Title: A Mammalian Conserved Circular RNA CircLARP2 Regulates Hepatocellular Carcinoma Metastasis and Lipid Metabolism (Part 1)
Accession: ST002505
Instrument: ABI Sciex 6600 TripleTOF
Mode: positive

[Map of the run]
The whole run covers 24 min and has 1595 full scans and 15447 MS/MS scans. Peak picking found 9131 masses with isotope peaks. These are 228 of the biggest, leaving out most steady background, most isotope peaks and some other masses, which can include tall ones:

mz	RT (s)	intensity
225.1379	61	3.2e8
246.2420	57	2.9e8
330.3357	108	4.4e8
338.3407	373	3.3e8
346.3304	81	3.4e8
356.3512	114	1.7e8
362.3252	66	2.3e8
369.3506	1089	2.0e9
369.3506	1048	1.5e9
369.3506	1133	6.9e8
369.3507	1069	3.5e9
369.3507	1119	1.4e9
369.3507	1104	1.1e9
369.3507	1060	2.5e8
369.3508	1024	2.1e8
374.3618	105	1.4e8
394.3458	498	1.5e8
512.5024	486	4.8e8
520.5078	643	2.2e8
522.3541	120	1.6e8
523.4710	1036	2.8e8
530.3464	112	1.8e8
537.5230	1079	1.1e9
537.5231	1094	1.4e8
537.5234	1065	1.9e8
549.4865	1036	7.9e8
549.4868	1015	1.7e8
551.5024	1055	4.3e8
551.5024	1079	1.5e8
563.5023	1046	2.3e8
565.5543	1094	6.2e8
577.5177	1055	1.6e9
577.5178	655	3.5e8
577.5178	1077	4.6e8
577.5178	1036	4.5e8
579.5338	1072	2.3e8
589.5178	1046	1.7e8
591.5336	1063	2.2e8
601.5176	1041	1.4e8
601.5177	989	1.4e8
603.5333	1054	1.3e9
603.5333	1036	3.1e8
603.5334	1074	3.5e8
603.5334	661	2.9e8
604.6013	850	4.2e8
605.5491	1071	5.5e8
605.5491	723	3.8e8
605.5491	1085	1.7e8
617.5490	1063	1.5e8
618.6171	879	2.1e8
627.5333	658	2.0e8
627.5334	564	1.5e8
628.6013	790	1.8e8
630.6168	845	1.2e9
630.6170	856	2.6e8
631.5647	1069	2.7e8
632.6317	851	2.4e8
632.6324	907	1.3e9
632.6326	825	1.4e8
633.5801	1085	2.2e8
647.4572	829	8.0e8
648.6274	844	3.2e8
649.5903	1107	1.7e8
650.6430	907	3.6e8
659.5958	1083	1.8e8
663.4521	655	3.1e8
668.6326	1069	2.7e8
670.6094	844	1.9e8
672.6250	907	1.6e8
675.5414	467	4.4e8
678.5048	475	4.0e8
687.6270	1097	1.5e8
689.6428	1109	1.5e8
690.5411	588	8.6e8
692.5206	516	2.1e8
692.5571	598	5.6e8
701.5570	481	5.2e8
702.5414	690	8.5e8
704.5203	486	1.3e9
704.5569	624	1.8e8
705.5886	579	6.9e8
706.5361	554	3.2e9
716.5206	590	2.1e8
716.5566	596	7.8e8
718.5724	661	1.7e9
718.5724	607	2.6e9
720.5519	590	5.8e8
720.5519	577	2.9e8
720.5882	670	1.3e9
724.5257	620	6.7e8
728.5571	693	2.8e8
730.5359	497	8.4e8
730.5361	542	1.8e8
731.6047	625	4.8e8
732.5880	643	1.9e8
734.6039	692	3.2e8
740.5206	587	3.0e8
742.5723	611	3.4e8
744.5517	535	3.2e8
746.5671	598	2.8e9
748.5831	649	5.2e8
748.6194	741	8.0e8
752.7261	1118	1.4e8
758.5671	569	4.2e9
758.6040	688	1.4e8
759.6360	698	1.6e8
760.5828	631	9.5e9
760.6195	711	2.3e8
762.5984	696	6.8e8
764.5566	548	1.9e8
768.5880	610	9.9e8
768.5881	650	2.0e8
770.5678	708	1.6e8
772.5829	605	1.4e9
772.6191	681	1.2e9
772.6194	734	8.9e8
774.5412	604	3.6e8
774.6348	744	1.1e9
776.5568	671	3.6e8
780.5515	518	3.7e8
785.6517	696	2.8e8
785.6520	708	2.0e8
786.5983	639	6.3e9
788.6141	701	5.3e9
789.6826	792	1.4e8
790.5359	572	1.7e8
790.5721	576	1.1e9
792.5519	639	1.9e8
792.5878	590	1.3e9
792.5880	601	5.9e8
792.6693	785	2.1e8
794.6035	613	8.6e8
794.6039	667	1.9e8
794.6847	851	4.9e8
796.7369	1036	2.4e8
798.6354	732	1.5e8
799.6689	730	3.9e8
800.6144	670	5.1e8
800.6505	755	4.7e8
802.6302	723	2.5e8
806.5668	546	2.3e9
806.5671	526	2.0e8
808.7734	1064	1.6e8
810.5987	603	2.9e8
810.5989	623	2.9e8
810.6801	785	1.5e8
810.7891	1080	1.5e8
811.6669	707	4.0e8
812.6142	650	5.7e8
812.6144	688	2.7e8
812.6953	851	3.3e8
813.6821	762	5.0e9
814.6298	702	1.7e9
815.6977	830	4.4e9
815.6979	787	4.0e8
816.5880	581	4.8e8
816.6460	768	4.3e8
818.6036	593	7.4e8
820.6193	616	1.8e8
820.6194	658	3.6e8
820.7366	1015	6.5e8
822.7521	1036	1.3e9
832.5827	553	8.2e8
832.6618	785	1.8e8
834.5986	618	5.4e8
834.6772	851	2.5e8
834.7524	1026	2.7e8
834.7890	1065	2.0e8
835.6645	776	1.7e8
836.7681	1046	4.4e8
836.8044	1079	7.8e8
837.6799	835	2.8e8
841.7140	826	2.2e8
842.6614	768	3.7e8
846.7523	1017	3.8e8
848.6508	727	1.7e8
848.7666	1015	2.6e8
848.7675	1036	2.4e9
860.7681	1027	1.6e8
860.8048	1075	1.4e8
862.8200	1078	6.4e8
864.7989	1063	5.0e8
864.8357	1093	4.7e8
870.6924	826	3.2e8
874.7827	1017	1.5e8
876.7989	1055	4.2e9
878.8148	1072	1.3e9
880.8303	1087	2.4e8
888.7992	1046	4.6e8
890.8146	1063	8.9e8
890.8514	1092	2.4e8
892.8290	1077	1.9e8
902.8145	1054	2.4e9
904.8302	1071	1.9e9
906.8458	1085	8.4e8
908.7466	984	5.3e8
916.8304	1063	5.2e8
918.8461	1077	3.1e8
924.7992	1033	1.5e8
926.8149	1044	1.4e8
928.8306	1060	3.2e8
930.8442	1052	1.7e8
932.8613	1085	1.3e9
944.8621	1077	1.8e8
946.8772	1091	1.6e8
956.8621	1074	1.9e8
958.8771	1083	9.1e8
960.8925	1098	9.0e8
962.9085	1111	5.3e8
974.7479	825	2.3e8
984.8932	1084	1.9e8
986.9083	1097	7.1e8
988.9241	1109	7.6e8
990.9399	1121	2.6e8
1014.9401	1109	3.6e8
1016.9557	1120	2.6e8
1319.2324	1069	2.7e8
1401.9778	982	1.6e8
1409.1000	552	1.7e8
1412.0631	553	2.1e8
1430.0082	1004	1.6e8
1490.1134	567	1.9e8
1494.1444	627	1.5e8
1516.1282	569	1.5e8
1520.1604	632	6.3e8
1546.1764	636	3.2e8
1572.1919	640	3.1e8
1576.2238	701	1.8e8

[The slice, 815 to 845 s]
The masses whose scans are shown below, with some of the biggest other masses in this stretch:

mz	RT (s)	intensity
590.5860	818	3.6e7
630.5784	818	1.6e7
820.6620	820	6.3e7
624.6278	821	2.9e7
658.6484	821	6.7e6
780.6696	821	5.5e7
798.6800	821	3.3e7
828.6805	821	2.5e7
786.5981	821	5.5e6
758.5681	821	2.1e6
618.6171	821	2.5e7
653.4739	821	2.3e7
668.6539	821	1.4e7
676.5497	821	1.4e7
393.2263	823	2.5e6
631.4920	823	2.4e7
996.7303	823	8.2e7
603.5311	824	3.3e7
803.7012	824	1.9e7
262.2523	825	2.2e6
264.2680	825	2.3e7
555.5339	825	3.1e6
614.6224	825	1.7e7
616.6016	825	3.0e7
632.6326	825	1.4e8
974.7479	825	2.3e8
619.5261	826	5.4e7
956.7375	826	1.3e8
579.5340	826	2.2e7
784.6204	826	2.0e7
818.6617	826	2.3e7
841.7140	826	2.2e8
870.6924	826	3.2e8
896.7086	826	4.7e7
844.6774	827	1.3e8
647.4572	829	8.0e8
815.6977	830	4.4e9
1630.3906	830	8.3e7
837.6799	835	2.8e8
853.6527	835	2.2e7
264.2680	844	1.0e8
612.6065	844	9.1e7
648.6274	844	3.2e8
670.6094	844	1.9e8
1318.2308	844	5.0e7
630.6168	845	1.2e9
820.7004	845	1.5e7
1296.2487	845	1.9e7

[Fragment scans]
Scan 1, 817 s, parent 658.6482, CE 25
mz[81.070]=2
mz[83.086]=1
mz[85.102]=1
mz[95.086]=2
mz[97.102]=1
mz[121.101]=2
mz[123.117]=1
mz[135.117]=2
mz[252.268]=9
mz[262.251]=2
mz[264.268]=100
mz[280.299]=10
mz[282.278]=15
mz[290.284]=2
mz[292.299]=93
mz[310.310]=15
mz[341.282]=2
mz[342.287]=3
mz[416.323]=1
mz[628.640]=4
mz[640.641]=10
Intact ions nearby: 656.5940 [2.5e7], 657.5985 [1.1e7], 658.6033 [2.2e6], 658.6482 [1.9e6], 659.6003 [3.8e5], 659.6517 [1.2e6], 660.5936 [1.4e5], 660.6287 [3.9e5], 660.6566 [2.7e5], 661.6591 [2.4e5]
Ion C44H84NO2+, likely [M+H-H2O]+ of C44H85NO3; structure open. Confidence 0.99. Likely class: Sphingolipids.
Peak assignments:
  252.268 C17H34N+
  264.268 C18H34N+
  282.278 C18H36NO+
  292.299 C20H38N+
  310.310 C20H40NO+
  640.641 C44H82NO+ (H2O lost)

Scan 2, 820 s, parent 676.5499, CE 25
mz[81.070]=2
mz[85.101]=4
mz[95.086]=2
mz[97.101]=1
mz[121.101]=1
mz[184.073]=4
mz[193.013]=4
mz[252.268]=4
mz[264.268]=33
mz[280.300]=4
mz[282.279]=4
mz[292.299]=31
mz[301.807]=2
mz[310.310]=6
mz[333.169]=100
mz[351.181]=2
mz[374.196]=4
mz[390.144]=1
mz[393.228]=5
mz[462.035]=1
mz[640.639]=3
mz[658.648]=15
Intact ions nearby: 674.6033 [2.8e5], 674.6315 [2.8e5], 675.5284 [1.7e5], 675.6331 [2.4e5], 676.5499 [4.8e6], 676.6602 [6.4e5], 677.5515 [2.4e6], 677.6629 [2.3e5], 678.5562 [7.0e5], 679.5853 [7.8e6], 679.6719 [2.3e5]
The ion is C41H74NO6+. Confidence 0.94. Likely class: Benzene and substituted derivatives.
Peak assignments:
  193.013 C9H5O5+
  252.268 C17H34N+
  264.268 C18H34N+
  282.279 C18H36NO+
  292.299 C20H38N+
  310.310 C20H40NO+
  333.169 C19H25O5+
  393.228 C22H33O6+

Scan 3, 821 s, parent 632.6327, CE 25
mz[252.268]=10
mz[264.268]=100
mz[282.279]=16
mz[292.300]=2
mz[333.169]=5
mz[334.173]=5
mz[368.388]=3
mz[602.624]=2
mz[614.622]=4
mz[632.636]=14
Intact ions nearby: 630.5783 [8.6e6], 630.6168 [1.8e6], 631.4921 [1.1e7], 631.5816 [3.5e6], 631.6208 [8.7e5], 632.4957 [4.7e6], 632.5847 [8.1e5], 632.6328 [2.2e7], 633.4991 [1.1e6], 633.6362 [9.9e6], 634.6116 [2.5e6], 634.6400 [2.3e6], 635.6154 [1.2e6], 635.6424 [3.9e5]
The ion is C42H82NO2+. Confidence 1.00. Likely class: Sphingolipids.
Peak assignments:
  252.268 C17H34N+
  264.268 C18H34N+
  282.279 C18H36NO+
  632.636 C42H82NO2+ precursor

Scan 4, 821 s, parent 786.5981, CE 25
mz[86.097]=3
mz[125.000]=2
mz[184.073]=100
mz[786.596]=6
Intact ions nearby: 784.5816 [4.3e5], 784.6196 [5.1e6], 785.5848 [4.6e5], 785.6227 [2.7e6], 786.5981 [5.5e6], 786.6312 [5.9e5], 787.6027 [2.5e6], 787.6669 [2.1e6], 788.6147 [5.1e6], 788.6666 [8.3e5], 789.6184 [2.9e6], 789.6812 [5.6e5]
The ion is C44H85NO8P+. Confidence 1.00. Likely class: Glycerophospholipids.
Peak assignments:
  184.073 C5H15NO4P+
  786.596 C44H85NO8P+ precursor

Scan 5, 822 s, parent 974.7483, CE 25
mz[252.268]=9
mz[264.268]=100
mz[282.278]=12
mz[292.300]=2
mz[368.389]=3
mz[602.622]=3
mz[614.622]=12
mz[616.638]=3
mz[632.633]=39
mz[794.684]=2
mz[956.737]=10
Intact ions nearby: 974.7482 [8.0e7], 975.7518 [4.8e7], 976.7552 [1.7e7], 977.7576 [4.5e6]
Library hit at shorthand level: Hex2Cer 18:1;O2/24:0 | C54H103NO13 | [M+H]+. Belongs to dihexosylceramide.
Peak assignments:
  252.268 C17H34N+
  264.268 C18H34N+
  282.278 C18H36NO+
  602.622 C41H80NO+
  614.622 C42H80NO+
  632.633 C42H82NO2+

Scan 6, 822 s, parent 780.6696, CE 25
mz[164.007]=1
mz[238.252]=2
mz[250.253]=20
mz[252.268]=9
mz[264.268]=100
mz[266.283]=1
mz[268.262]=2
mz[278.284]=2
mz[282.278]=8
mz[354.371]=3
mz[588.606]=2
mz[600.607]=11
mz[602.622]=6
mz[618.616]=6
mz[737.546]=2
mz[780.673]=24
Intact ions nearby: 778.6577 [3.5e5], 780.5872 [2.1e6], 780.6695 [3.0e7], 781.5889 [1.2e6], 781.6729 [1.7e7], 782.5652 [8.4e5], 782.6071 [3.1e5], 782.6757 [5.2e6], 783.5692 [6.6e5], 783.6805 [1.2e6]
Ion C47H90NO7+, likely [M+H-H2O]+ of C47H91NO8; structure open. Confidence 0.99. Likely class: Sphingolipids.
Peak assignments:
  250.253 C17H32N+
  252.268 C17H34N+
  264.268 C18H34N+
  282.278 C18H36NO+
  600.607 C41H78NO+
  780.673 C47H90NO7+ precursor

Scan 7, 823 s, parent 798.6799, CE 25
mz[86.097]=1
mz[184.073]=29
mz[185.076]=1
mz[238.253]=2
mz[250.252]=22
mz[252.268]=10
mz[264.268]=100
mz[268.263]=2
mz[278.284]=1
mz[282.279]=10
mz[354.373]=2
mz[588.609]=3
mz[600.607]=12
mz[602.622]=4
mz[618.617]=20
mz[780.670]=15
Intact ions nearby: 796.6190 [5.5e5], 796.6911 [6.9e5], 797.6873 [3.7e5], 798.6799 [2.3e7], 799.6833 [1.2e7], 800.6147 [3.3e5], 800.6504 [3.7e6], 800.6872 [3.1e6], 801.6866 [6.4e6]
Appears at about the same time as scan 6, and together they fit one molecule, C47H91NO8, as [M+H-H2O]+ there and [M+H]+ here. [M+H]+ of HexCer 18:1;O2/23:0, C47H91NO8 (rule-based lipid annotation).
Peak assignments:
  250.252 C17H32N+
  252.268 C17H34N+
  264.268 C18H34N+
  282.279 C18H36NO+
  600.607 C41H78NO+
  618.617 C41H80NO2+
  780.670 C47H90NO7+ (H2O lost)

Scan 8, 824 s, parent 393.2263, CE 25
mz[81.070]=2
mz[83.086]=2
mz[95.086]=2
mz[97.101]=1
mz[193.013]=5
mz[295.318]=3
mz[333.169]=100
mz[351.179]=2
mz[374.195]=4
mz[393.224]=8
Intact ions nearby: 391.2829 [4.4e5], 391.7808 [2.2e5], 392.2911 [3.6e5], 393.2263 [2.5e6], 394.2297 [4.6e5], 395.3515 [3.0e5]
Best ion formula, uncertain: C22H33O6+. Confidence 0.72. Likely class: Benzene and substituted derivatives.
Peak assignments:
  193.013 C9H5O5+
  333.169 C19H25O5+ (C3H8O lost)
  393.224 C22H33O6+ precursor

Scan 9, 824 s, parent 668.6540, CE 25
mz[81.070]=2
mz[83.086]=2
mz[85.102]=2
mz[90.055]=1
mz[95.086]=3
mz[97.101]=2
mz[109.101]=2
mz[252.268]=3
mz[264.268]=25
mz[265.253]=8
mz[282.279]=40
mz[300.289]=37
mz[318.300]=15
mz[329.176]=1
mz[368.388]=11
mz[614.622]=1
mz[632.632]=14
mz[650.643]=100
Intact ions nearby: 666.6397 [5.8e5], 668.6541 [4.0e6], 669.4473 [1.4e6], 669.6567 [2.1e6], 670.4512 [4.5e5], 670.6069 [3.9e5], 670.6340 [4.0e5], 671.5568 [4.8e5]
Ion C42H86NO4+, likely [M+H]+ of C42H85NO4; structure open. Confidence 1.00. Likely class: Sphingolipids.
Peak assignments:
  264.268 C18H34N+
  265.253 C18H33O+
  282.279 C18H36NO+
  300.289 C18H38NO2+
  318.300 C18H40NO3+
  368.388 C24H50NO+
  650.643 C42H84NO3+ (H2O lost)

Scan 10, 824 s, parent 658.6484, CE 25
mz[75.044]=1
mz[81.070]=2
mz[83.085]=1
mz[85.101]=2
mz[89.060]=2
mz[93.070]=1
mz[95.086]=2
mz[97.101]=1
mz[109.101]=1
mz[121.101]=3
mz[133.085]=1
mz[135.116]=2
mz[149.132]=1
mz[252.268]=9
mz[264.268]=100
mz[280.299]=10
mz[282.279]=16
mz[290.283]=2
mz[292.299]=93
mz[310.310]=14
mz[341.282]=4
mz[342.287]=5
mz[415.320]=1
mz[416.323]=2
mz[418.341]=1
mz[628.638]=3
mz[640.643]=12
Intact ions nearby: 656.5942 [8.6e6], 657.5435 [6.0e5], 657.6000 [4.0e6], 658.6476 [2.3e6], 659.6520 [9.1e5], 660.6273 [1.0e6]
Fragments are those of a ceramide. Mass fits Cer 44:2;O2, C44H85NO3, as [M+H-H2O]+.
Peak assignments:
  252.268 C17H34N+
  264.268 C18H34N+
  282.279 C18H36NO+
  292.299 C20H38N+
  310.310 C20H40NO+

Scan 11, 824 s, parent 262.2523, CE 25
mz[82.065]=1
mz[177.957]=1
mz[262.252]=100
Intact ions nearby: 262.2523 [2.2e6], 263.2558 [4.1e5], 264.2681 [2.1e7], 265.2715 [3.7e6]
The ion is C18H32N+. Confidence 0.96.
Peak assignments:
  82.065 C5H8N+
  262.252 C18H32N+ precursor

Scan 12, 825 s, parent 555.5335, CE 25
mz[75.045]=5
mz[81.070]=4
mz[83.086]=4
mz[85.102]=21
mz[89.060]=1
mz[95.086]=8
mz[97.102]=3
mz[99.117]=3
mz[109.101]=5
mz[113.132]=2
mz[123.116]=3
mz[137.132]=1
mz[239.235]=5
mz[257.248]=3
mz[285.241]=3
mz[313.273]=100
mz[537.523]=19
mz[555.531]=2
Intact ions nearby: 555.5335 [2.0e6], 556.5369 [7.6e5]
The ion is C35H71O4+. Confidence 1.00. Likely class: Glycerolipids.
Peak assignments:
  75.045 C3H7O2+
  85.102 C6H13+
  95.086 C7H11+
  109.101 C8H13+
  313.273 C19H37O3+
  537.523 C35H69O3+ (H2O lost)
  555.531 C35H71O4+ precursor

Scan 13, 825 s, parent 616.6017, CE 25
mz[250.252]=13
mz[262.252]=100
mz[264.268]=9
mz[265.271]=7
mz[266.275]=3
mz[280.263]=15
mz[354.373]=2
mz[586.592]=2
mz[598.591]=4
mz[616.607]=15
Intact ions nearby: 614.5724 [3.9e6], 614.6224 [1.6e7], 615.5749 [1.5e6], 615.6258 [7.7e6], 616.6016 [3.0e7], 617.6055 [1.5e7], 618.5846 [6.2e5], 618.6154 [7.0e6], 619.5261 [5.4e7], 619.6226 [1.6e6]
The ion is C41H78NO2+. Confidence 0.99. Likely class: Fatty Acyls.
Peak assignments:
  250.252 C17H32N+
  262.252 C18H32N+
  264.268 C18H34N+
  280.263 C18H34NO+
  598.591 C41H76NO+ (H2O lost)
  616.607 C41H78NO2+ precursor

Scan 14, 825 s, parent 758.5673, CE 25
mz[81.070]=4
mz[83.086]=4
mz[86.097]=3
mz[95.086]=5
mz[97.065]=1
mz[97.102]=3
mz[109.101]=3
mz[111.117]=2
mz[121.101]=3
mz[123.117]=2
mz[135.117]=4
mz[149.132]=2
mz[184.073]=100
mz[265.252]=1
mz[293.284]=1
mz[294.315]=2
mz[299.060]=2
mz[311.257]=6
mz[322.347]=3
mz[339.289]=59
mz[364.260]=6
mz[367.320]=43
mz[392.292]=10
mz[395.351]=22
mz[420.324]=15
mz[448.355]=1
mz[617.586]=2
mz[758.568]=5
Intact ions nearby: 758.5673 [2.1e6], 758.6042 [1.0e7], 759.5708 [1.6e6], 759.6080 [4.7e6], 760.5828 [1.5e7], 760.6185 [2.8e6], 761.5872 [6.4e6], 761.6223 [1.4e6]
Best ion formula, uncertain: C42H81NO8P+.
Peak assignments:
  95.086 C7H11+
  184.073 C5H15NO4P+
  311.257 C19H35O3+
  339.289 C21H39O3+
  364.260 C18H39NO4P+
  367.320 C23H43O3+
  392.292 C20H43NO4P+
  395.351 C25H47O3+
  420.324 C22H47NO4P+
  758.568 C42H81NO8P+ precursor

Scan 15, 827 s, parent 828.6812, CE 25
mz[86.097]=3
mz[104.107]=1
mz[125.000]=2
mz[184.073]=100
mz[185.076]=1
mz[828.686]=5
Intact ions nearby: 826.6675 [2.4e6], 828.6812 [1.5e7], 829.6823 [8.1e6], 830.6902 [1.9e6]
[M+H]+ of PC O-40:2, C48H94NO7P (rule-based lipid annotation).
Peak assignments:
  184.073 C5H15NO4P+
  828.686 C48H95NO7P+ precursor

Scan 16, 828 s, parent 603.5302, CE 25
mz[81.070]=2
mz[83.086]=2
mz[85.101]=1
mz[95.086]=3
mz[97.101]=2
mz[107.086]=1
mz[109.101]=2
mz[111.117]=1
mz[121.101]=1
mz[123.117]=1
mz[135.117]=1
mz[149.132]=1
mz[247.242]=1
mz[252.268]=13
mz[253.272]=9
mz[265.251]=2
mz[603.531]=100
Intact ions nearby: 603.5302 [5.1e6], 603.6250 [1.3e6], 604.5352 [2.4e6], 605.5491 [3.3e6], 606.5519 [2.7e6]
Low-mass fragments fit 149.132 C11H17+, 135.117 C10H15+, 123.117 C9H15+, 121.101 C9H13+, 111.117 C8H15+, 109.101 C8H13+, 97.101 C7H13+, 95.086 C7H11+, 83.086 C6H11+, 81.070 C6H9+.

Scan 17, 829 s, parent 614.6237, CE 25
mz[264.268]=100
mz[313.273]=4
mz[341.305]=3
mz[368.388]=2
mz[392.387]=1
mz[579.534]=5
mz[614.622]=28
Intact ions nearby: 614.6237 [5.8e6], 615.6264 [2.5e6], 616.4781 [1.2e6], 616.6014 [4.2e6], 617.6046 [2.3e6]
Elutes with scan 5, which has this ion among its fragments, so it may be a piece formed before the scan. Going by this scan only: Best ion formula, uncertain: C42H80NO+. Confidence 0.68.
Peak assignments:
  264.268 C18H34N+
  614.622 C42H80NO+ precursor

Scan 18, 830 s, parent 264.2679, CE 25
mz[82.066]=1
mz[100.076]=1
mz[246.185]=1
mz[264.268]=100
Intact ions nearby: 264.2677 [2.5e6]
The ion is C18H34N+. Possibly formed in the source.

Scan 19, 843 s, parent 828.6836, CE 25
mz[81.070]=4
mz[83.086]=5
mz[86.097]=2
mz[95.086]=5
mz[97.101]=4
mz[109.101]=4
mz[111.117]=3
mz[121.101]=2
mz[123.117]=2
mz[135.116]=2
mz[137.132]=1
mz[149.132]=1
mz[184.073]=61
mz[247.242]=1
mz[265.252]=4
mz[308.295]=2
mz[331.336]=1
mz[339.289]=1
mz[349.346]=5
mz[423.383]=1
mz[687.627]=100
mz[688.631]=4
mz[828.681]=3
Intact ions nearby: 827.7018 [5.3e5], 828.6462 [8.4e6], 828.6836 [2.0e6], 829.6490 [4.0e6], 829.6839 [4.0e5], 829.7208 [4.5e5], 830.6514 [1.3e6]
Ion C48H95NO7P+, likely [M+H]+ of C48H94NO7P; structure open. Confidence 0.93. Likely class: Glycerophospholipids. This scan alone may not settle the call. The spectrum may be mixed.
Peak assignments:
  83.086 C6H11+
  95.086 C7H11+
  97.101 C7H13+
  184.073 C5H15NO4P+
  349.346 C24H45O+
  687.627 C45H83O4+
  828.681 C48H95NO7P+ precursor

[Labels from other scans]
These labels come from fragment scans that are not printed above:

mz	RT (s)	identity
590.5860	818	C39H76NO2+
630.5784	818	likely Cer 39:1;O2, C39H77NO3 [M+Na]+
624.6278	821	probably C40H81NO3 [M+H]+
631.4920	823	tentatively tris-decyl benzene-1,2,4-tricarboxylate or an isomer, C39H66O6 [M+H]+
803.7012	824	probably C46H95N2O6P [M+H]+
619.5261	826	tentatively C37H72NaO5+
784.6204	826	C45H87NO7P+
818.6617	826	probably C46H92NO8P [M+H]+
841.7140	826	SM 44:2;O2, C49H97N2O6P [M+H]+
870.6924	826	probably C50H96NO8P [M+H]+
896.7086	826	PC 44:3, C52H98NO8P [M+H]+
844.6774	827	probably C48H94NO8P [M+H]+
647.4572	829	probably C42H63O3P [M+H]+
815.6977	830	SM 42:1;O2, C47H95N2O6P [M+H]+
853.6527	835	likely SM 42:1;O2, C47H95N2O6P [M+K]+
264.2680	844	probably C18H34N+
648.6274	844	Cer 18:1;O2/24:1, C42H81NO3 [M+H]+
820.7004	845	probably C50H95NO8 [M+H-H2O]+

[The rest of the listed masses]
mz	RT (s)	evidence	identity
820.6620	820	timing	probably [M+Na]+ of the molecule that gives 798.6800 (HexCer 18:1;O2/23:0)
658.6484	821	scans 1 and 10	Cer 44:2;O2, C44H85NO3 [M+H-H2O]+
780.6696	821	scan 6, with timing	probably [M+H-H2O]+ of the molecule that gives 798.6800 (HexCer 18:1;O2/23:0)
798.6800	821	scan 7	HexCer 18:1;O2/23:0, C47H91NO8 [M+H]+
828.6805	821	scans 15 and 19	PC O-40:2, C48H94NO7P [M+H]+
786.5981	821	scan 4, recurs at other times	C44H85NO8P+ (perhaps background, or a peak's tail)
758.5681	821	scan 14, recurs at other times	tentatively C42H81NO8P+ (perhaps background, or a peak's tail)
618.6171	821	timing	probably an in-source fragment of the molecule that gives 798.6800 (HexCer 18:1;O2/23:0)
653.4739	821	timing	probably [M+Na]+ of the molecule that gives 631.4920 (tentatively tris-decyl benzene-1,2,4-tricarboxylate or an isomer)
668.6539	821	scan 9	probably C42H85NO4 [M+H]+
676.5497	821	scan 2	C41H74NO6+
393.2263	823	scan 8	tentatively C22H33O6+
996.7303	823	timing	probably [M+Na]+ of the molecule that gives 974.7479 (putatively Hex2Cer 18:1;O2/24:0)
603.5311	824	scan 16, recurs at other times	not assigned (perhaps background, or a peak's tail)
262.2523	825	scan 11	C18H32N+
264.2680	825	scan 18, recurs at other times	probably C18H34N+ (perhaps background, or a peak's tail)
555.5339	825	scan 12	C35H71O4+
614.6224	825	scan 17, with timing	C42H80NO+, probably an in-source fragment of the molecule that gives 974.7479 (putatively Hex2Cer 18:1;O2/24:0)
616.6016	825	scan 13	C41H78NO2+
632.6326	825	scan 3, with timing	C42H82NO2+, probably an in-source fragment of the molecule that gives 974.7479 (putatively Hex2Cer 18:1;O2/24:0)
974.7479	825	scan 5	putatively Hex2Cer 18:1;O2/24:0, C54H103NO13 [M+H]+
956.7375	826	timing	probably [M+H-H2O]+ of the molecule that gives 974.7479 (putatively Hex2Cer 18:1;O2/24:0)
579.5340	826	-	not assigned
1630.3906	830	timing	probably [2M+H]+ of the molecule that gives 815.6977 (SM 42:1;O2)
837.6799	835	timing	probably [M+Na]+ of the molecule that gives 853.6527 (likely SM 42:1;O2)
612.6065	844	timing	probably [M+H-2H2O]+ of the molecule that gives 648.6274 (Cer 18:1;O2/24:1)
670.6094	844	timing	probably [M+Na]+ of the molecule that gives 648.6274 (Cer 18:1;O2/24:1)
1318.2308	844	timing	probably [2M+Na]+ of the molecule that gives 648.6274 (Cer 18:1;O2/24:1)
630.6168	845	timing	probably [M+H-H2O]+ of the molecule that gives 648.6274 (Cer 18:1;O2/24:1)
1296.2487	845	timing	probably [2M+H]+ of the molecule that gives 648.6274 (Cer 18:1;O2/24:1)

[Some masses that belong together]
- At 821 s, 4 masses probably come from one molecule, HexCer 18:1;O2/23:0 (C47H91NO8): 798.6800 [M+H]+, 820.6620 [M+Na]+, 780.6696 [M+H-H2O]+ and 618.6171 fragment.
- At 823 s, 2 masses probably come from one molecule, tentatively tris-decyl benzene-1,2,4-tricarboxylate or an isomer (C39H66O6): 631.4920 [M+H]+ and 653.4739 [M+Na]+.
- At 825 s, 5 masses probably come from one molecule, putatively Hex2Cer 18:1;O2/24:0 (C54H103NO13): 974.7479 [M+H]+, 996.7303 [M+Na]+, 956.7375 [M+H-H2O]+, 614.6224 fragment and 632.6326 fragment.
- At 830 s, 2 masses probably come from one molecule, SM 42:1;O2 (C47H95N2O6P): 815.6977 [M+H]+ and 1630.3906 [2M+H]+.
- At 835 s, 2 masses probably come from one molecule, likely SM 42:1;O2 (C47H95N2O6P): 853.6527 [M+K]+ and 837.6799 [M+Na]+.
- At 844 s, 6 masses probably come from one molecule, Cer 18:1;O2/24:1 (C42H81NO3): 648.6274 [M+H]+, 670.6094 [M+Na]+, 630.6168 [M+H-H2O]+, 612.6065 [M+H-2H2O]+, 1296.2487 [2M+H]+ and 1318.2308 [2M+Na]+.